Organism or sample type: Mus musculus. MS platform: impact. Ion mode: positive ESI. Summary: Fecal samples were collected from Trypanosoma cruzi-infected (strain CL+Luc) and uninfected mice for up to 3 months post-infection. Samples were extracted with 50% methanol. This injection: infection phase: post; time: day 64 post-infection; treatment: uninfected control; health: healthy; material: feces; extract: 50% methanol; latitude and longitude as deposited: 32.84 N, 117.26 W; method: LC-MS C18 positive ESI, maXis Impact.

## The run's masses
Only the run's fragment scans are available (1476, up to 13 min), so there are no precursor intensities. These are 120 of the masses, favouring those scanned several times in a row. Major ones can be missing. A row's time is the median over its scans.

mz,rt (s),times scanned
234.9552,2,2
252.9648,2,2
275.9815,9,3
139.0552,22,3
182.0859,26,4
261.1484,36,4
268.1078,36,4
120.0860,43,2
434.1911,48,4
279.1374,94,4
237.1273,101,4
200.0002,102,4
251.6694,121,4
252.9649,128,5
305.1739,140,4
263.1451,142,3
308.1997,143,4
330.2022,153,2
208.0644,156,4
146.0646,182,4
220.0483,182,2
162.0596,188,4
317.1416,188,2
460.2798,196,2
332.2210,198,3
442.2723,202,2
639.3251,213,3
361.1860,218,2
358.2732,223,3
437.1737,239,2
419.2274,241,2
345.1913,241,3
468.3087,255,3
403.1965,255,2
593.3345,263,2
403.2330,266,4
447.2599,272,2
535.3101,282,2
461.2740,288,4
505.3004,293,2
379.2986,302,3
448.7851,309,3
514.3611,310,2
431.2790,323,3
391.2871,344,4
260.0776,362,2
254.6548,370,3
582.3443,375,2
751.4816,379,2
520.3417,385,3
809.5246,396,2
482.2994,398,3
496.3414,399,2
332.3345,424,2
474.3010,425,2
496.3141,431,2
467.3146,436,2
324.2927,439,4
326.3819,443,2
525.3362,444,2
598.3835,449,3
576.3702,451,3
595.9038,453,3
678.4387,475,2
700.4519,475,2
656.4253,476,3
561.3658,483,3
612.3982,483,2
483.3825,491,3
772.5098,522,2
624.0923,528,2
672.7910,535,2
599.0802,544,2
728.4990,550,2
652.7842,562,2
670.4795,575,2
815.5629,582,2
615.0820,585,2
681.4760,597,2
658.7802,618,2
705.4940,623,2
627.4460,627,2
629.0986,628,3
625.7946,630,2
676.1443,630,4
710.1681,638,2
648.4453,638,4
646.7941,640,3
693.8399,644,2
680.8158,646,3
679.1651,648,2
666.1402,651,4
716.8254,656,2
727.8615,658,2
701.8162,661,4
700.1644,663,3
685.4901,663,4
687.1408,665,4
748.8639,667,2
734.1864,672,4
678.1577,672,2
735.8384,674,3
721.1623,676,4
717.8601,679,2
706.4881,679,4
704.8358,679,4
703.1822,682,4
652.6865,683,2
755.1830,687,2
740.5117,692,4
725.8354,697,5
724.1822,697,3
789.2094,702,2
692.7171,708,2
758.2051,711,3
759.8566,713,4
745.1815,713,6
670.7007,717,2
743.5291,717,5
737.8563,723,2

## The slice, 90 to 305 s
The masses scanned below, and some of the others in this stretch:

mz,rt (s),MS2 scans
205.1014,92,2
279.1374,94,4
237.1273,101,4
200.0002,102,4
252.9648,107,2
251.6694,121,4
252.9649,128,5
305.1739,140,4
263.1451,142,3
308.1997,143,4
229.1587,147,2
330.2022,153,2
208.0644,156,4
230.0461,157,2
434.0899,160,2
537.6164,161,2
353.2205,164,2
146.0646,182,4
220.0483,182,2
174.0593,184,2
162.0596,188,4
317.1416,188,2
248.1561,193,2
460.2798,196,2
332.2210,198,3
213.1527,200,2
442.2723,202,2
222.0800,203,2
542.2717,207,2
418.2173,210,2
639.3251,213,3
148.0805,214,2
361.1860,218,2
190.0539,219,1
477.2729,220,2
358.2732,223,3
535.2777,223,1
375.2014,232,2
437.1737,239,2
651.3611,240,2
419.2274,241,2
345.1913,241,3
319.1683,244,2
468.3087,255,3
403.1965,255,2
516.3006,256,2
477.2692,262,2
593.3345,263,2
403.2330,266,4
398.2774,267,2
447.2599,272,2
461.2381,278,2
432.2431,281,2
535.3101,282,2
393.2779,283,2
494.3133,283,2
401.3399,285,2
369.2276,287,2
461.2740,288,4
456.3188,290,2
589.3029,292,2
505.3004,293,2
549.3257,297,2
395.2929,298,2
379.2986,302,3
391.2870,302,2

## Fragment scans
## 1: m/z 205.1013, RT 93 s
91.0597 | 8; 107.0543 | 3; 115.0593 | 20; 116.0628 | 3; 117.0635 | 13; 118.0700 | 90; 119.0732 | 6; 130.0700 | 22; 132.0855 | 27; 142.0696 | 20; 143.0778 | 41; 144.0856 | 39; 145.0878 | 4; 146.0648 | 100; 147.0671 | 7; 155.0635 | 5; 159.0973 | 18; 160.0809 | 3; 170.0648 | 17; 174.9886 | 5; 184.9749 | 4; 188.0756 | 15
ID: Formula only (level 4): C8H16N2O2S, [M+H]+.
Annotated peaks: 188.0756 C8H14NO2S+ loss of NH3; 170.0648 C8H12NOS+ loss of H2O + NH3; 159.0973 C7H15N2S+ loss of CH2O2; 155.0635 C7H11N2S+; 146.0648 C6H12NOS+ loss of C2H5NO; 144.0856 C7H14NS+ loss of CH3NO2; 142.0696 C7H12NS+ loss of CH5NO2; 132.0855 C6H14NS+ loss of C2H3NO2; 130.0700 C6H12NS+ loss of C2H5NO2; 118.0700 C5H12NS+ loss of C3H5NO2; 115.0593 C6H11S+ loss of C2H6N2O2; 91.0597 C4H11S+

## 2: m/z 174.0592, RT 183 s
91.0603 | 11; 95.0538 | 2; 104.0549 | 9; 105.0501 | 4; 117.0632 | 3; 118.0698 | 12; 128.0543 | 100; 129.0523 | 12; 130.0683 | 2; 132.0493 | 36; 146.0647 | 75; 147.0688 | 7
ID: Tentative composition C7H12NO2S+.
Ranked candidates for C7H13NO3S [M+H-H2O]+: N-acetyl-dl-methionine, CSCCC(NC(C)=O)C(=O)O (0.21); other (0.79)
Annotated peaks: 146.0647 C6H12NOS+ loss of CO; 132.0493 C5H10NOS+ loss of C2H2O; 128.0543 C6H10NS+ loss of CH2O2; 118.0698 C5H12NS+ loss of C2O2; 104.0549 C4H10NS+ loss of C3H2O2

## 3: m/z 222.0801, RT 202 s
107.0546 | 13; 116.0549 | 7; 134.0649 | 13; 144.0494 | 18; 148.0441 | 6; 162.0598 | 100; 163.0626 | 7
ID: Ion C8H16NO4S+, likely [M+H]+ of C8H15NO4S; structure open.
Annotated peaks: 162.0598 C6H12NO2S+ loss of C2H4O2; 148.0441 C5H10NO2S+ loss of C3H6O2; 144.0494 C6H10NOS+ loss of C2H6O3; 134.0649 C5H12NOS+ loss of C3H4O3; 116.0549 C5H10NS+; 107.0546 C4H11OS+

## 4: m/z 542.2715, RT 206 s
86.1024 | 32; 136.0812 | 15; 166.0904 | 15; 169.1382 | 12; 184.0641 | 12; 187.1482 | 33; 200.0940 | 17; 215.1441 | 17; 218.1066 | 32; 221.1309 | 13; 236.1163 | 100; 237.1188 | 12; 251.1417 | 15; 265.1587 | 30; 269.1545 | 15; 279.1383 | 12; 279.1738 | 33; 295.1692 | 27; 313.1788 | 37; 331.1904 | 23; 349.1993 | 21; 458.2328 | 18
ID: Ion C25H40N3O10+, likely [M+H]+ of C25H39N3O10; structure open. Likely class: Carboxylic acids and derivatives.
Ranked candidates for C25H39N3O10 [M+H]+: CC(C)CC(NC(=O)C(NCC(=O)C(O)C(O)C(O)CO)C(C)O)C(=O)NC(Cc1ccccc1)C(=O)O (in silico) (0.15); CCC(C)C(NC(=O)C(NCC(=O)C(O)C(O)C(O)CO)C(C)O)C(=O)NC(Cc1ccccc1)C(=O)O (in silico) (0.03); other (0.82)
Annotated peaks: 458.2328 C24H32N3O6+; 349.1993 C15H29N2O7+; 279.1383 C19H19O2+; 269.1545 C18H21O2+; 251.1417 C13H19N2O3+; 221.1309 C12H17N2O2+; 215.1441 C15H19O+; 200.0940 C9H14NO4+; 187.1482 C14H19+

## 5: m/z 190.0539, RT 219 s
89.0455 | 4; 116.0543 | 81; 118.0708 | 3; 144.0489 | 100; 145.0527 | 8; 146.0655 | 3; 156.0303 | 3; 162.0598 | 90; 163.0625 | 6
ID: Ion C7H12NO3S+, likely [M+H]+ of C7H11NO3S; structure open. Likely class: Carboxylic acids and derivatives.
Ranked candidates for C7H11NO3S [M+H]+: CC(NC1CCSC1=O)C(=O)O (0.10); CC1(C)SCC(C(=O)O)N1C=O (0.10); 3-[formyl(methyl)amino]thiolane-3-carboxylic acid, CN(C=O)C1(C(=O)O)CCSC1 (0.05); 3-formyl-5,5-dimethyl-1,3-thiazolidine-4-carboxylic acid, CC1(C)SCN(C=O)C1C(=O)O (0.04); 6,6-dimethyl-5-oxothiomorpholine-3-carboxylic acid, CC1(C)SCC(C(=O)O)NC1=O (0.04); other (0.67)
Annotated peaks: 162.0598 C6H12NO2S+ loss of CO; 144.0489 C6H10NOS+ loss of CH2O2; 116.0543 C5H10NS+ loss of C2H2O3

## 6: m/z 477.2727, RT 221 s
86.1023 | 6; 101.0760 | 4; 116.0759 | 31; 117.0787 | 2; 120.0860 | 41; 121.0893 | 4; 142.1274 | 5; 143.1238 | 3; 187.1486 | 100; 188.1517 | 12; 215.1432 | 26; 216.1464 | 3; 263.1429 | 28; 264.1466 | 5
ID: Ion C24H37N4O6+, likely [M+H]+ of C24H36N4O6; structure open. Likely class: Polypeptides.
Ranked candidates for C24H36N4O6 [M+H]+: CCC(C)C(NC(=O)C(N)C(C)O)C(=O)NC(Cc1ccccc1)C(=O)N1CCCC1C(=O)O (in silico) (0.13); CC(C)CC(NC(=O)C(N)C(C)O)C(=O)NC(Cc1ccccc1)C(=O)N1CCCC1C(=O)O (in silico) (0.08); other (0.79)
Annotated peaks: 263.1429 C14H19N2O3+; 215.1432 C15H19O+; 187.1486 C14H19+

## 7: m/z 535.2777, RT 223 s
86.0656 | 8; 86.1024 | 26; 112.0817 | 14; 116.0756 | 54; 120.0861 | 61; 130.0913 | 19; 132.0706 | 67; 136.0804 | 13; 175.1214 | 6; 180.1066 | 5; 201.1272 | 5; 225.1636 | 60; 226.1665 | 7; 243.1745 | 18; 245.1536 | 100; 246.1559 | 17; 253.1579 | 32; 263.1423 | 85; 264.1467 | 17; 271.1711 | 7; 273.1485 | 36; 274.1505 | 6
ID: Ion C26H39N4O8+, likely [M+H]+ of C26H38N4O8; structure open. Likely class: Polypeptides.
Annotated peaks: 271.1711 C18H23O2+; 225.1636 C17H21+

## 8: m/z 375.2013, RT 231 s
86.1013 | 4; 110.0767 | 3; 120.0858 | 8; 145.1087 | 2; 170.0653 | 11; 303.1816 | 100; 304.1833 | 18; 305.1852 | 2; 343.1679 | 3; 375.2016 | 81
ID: Ion C16H32NaO8+, likely [M+Na]+ of C16H32O8; structure open. Likely class: Carboxylic acids and derivatives.
Ranked candidates for C16H32O8 [M+Na]+: CCCOCCOCCOCCOCCOCCOCCC(=O)O (0.10); CC(C)OCCOCCOCCOCCOCCOCCC(=O)O (0.08); other (0.82)

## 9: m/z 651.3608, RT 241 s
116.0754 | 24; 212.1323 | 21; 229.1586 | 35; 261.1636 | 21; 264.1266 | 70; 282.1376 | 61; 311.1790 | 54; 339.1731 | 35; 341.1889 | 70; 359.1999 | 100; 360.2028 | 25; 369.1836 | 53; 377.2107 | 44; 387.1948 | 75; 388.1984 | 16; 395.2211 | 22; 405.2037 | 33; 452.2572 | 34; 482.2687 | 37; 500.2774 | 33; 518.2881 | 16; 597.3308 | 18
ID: Ion C32H51N4O10+, likely [M+H]+ of C32H50N4O10; structure open. Likely class: Carboxylic acids and derivatives.
Ranked candidates for C32H50N4O10 [M+H]+: CC(C)CC(NC(=O)C(Cc1ccccc1)NCC(=O)C(O)C(O)C(O)CO)C(=O)NC(CC(C)C)C(=O)N1CCCC1C(=O)O (in silico) (0.18); other (0.82)
Annotated peaks: 597.3308 C32H45N4O7+ loss of 3 H2O; 518.2881 C27H40N3O7+; 500.2774 C27H38N3O6+; 387.1948 C21H27N2O5+; 377.2107 C20H29N2O5+; 369.1836 C21H25N2O4+; 359.1999 C20H27N2O4+; 339.1731 C20H23N2O3+; 264.1266 C14H18NO4+

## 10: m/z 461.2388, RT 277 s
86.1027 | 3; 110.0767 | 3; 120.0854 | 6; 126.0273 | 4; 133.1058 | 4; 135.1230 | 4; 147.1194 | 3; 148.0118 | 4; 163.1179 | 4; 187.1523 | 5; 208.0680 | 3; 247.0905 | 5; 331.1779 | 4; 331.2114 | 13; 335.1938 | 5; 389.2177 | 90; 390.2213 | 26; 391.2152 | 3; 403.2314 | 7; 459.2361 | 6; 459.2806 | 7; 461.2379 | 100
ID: Tentative composition C20H38NaO10+.
Ranked candidates for C20H38O10 [M+Na]+: C=CCOCCOCCOCCOCCOCCOCCOCCOCCC(=O)O (0.47); other (0.53)

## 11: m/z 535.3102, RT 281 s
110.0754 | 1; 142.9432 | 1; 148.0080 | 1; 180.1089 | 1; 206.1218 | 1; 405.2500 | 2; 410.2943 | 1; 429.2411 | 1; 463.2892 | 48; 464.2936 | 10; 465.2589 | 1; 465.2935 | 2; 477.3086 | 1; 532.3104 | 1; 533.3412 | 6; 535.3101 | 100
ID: Ion C25H47N2O8S+, likely [M+H]+ of C25H46N2O8S; structure open. This scan alone may not settle the call.
Ranked candidates for C25H46N2O8S [M+H]+: C[N+](C)(C)CC(CC(=O)[O-])OC(=O)CCCCCCCC=CCCCCCC(=O)NCCS(=O)(=O)O (in silico) (0.16); other (0.84)
Annotated peaks: 535.3101 C25H47N2O8S+ (precursor); 463.2892 C22H43N2O6S+ loss of C3H4O2

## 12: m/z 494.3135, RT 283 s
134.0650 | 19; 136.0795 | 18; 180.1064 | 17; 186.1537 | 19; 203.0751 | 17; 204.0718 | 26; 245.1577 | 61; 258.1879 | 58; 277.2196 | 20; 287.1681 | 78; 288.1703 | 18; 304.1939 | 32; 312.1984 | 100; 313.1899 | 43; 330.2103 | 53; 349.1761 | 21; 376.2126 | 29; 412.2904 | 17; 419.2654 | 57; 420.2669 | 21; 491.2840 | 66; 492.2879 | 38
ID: Tentative composition C27H44NO7+. The call may need more than this one scan.

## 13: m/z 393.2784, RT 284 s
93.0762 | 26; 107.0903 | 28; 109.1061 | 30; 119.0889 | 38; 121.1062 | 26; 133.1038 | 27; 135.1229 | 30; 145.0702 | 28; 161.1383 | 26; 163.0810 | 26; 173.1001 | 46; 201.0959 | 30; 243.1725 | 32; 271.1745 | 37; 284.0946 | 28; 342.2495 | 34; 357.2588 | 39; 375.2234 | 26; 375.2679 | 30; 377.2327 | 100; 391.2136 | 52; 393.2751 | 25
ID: Tentative composition C22H42KO3+. This ion alone may not settle the call. Some main peaks are unassigned, so the spectrum may be mixed.

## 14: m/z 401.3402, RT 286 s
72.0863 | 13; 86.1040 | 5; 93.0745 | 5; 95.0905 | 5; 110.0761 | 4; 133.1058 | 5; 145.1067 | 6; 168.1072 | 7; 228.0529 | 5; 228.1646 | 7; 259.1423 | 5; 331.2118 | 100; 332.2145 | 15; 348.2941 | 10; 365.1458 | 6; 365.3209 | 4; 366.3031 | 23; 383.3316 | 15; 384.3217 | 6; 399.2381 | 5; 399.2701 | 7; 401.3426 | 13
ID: Ion formula C22H45N2O4+; adduct and structure open. This scan alone may not settle the call. Some main peaks are unassigned, so the spectrum may be mixed.

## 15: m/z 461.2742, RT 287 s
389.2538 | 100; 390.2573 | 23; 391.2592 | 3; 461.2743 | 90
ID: Tentatively CCCCCCOCCOCCOCCOCCOCCOCCOCCC(=O)O or a related isomer (C21H42O9, [M+Na]+). Likely class: Carboxylic acids and derivatives.
Ranked candidates for C21H42O9 [M+Na]+: CCCCCCOCCOCCOCCOCCOCCOCCOCCC(=O)O (0.38); CC(O)COC(C)COC(C)COC(C)COC(C)COC(C)COCCC(=O)O (0.17); CC(O)COC(C)COC(C)COC(C)COC(C)COC(C)COC(C)C(=O)O (in silico) (0.03); other (0.42)

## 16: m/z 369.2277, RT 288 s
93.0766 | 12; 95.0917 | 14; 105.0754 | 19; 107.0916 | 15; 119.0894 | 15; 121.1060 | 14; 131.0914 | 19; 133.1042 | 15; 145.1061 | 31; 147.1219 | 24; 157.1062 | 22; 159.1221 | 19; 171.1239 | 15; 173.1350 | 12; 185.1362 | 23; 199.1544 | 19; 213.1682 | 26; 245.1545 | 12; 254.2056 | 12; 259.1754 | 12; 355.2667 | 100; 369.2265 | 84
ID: Tentative composition C18H34NaO6+. This ion alone may not settle the call. Some main peaks are unassigned, so the spectrum may be mixed.

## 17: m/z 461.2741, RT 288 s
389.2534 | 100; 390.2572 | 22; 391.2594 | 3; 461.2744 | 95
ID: Ion C21H42NaO9+, likely [M+Na]+ of C21H42O9; structure open.
Ranked candidates for C21H42O9 [M+Na]+: CC(O)COC(C)COC(C)COC(C)COC(C)COC(C)COCCC(=O)O (0.24); CC(O)COC(C)COC(C)COC(C)COC(C)COC(C)COC(C)C(=O)O (in silico) (0.11); other (0.65)

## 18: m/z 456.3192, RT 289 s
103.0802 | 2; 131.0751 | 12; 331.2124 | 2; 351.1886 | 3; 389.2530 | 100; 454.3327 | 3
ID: Elutes with scan 15, and together they fit one molecule, C21H42O9, as [M+Na]+ there and [M+NH4]+ here. So this ion is probably C21H46NO9+.
Annotated peaks: 389.2530 C20H37O7+

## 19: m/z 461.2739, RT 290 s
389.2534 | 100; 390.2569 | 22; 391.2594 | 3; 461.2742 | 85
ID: Ion C21H42NaO9+, likely [M+Na]+ of C21H42O9; structure open.
Ranked candidates for C21H42O9 [M+Na]+: CC(O)COC(C)COC(C)COC(C)COC(C)COC(C)COCCC(=O)O (0.24); CC(O)COC(C)COC(C)COC(C)COC(C)COC(C)COC(C)C(=O)O (in silico) (0.11); other (0.65)

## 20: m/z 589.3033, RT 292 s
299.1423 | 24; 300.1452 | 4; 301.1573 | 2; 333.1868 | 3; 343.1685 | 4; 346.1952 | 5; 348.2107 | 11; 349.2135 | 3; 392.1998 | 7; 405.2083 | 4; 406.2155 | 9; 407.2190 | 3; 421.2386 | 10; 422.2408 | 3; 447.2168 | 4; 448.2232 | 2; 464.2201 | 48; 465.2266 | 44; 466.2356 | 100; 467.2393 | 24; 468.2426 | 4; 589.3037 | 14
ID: Ion C33H41N4O6+, likely [M+H]+ of C33H40N4O6; structure open.
Ranked candidates for C33H40N4O6 [M+H]+: CC=C1C(=CC2=NC(=Cc3[nH]c(CC4NC(=O)C(CC)=C4C)c(C)c3CCC(=O)O)C(CCC(=O)O)=C2C)NC(=O)C1C (in silico) (0.13); other (0.87)
Annotated peaks: 589.3037 C33H41N4O6+ (precursor); 466.2356 C26H32N3O5+; 465.2266 C28H33O6+; 464.2201 C26H30N3O5+; 348.2107 C22H26N3O+; 346.1952 C22H24N3O+

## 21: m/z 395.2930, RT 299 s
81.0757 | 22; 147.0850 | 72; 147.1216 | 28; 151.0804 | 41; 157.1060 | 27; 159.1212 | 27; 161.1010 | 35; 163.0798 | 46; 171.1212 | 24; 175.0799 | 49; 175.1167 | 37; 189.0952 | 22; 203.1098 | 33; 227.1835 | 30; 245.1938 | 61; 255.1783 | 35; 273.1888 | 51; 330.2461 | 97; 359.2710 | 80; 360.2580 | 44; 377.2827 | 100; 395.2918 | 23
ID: Ion formula C22H39N2O4+; adduct and structure open. This scan alone may not settle the call. Some main peaks are unassigned, so the spectrum may be mixed.

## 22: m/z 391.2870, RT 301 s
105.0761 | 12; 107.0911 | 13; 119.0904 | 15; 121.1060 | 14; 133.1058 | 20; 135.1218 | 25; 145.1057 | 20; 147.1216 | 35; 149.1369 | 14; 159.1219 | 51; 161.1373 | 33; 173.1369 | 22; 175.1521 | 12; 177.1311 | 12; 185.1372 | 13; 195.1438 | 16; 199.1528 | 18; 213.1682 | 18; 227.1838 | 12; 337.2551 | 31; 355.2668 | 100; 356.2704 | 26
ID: Tentative composition C24H39O4+. This scan alone may not settle the call. Some main peaks are unassigned, so the spectrum may be mixed.

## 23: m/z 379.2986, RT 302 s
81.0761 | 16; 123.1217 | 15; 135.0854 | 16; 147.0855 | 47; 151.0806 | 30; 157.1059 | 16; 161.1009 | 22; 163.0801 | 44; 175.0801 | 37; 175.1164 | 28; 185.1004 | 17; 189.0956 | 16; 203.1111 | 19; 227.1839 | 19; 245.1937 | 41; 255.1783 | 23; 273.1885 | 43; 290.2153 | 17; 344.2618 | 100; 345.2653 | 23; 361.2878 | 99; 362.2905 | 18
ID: Tentative composition C22H39N2O3+. Some main peaks are unassigned, so the spectrum may be mixed.

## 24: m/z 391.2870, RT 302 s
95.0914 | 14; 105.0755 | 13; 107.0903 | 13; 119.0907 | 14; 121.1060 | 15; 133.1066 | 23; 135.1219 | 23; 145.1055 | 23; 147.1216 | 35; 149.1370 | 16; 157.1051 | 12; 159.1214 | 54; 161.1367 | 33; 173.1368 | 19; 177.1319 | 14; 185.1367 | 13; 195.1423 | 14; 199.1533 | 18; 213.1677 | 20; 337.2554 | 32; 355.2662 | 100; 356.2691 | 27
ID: Tentative composition C24H39O4+. This scan alone may not settle the call. Some main peaks are unassigned, so the spectrum may be mixed.

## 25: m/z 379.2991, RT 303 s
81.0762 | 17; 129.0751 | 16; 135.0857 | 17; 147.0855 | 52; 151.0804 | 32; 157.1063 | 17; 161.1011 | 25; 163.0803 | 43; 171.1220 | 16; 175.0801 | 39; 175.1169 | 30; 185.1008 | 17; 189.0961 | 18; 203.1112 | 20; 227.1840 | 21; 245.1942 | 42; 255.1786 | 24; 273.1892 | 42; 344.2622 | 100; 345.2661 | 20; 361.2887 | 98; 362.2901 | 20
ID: Tentative composition C22H39N2O3+. Some main peaks are unassigned, so the spectrum may be mixed.

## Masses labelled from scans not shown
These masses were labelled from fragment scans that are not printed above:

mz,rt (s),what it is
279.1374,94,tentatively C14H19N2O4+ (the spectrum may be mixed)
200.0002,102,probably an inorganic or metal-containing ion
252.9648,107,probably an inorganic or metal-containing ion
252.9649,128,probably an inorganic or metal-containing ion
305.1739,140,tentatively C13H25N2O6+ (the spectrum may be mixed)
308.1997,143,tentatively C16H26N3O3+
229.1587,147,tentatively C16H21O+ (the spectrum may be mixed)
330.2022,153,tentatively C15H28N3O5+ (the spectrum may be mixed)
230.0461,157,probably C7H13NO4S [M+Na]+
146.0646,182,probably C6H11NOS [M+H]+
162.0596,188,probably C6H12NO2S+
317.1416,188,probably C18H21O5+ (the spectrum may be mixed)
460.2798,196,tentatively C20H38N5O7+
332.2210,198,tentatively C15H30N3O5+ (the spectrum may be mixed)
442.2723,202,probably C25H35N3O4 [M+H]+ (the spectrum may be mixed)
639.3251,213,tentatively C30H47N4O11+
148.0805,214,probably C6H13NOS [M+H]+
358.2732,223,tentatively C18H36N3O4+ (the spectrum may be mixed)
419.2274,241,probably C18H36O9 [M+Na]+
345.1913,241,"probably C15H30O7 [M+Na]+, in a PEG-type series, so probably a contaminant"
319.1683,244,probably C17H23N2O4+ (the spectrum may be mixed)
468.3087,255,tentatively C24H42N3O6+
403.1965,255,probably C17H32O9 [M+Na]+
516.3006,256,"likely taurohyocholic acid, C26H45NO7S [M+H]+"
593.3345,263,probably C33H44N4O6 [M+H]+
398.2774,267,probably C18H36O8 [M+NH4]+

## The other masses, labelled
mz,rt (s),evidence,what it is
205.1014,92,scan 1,probably C8H16N2O2S [M+H]+
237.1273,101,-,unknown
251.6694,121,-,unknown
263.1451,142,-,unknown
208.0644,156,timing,probably [M+H]+ of the molecule that gives 230.0461 (C7H13NO4S)
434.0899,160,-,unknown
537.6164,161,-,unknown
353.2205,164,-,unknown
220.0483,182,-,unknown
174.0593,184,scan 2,tentatively C7H12NO2S+
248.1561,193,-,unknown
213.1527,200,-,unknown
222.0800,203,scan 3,probably C8H15NO4S [M+H]+
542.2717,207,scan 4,probably C25H39N3O10 [M+H]+
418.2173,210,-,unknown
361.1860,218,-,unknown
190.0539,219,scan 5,probably C7H11NO3S [M+H]+
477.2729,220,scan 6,probably C24H36N4O6 [M+H]+
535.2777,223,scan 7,probably C26H38N4O8 [M+H]+
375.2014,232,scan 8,probably C16H32O8 [M+Na]+
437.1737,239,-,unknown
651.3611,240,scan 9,probably C32H50N4O10 [M+H]+
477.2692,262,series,"likely an ethoxylated polymer, one of a series with steps of C2H4O"
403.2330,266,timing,probably [M+Na]+ of the molecule that gives 398.2774 (C18H36O8)
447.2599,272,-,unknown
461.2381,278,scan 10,tentatively C20H38NaO10+
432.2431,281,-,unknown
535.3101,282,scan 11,probably C25H46N2O8S [M+H]+
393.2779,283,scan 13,tentatively C22H42KO3+ (the spectrum may be mixed)
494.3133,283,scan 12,tentatively C27H44NO7+
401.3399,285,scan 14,probably C22H45N2O4+ (the spectrum may be mixed)
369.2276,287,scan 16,tentatively C18H34NaO6+ (the spectrum may be mixed)
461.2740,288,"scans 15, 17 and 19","tentatively CCCCCCOCCOCCOCCOCCOCCOCCOCCC(=O)O or an isomer, C21H42O9 [M+Na]+, usually a lab contaminant"
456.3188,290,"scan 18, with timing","probably [M+NH4]+ of the molecule that gives 461.2740 (tentatively CCCCCCOCCOCCOCCOCCOCCOCCOCCC(=O)O or an isomer), usually a lab contaminant"
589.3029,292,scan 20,probably C33H40N4O6 [M+H]+
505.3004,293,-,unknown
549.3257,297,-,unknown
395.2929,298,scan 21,probably C22H39N2O4+ (the spectrum may be mixed)
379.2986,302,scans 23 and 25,tentatively C22H39N2O3+ (the spectrum may be mixed)
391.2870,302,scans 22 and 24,tentatively C24H39O4+ (the spectrum may be mixed)

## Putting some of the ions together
- At 157 s, 2 masses probably come from one molecule, C7H13NO4S: 230.0461 [M+Na]+ and 208.0644 [M+H]+.
- At 267 s, 2 masses probably come from one molecule, C18H36O8: 398.2774 [M+NH4]+ and 403.2330 [M+Na]+.
- At 288 s, 2 masses probably come from one molecule, tentatively CCCCCCOCCOCCOCCOCCOCCOCCOCCC(=O)O or an isomer (C21H42O9), usually a lab contaminant: 461.2740 [M+Na]+ and 456.3188 [M+NH4]+.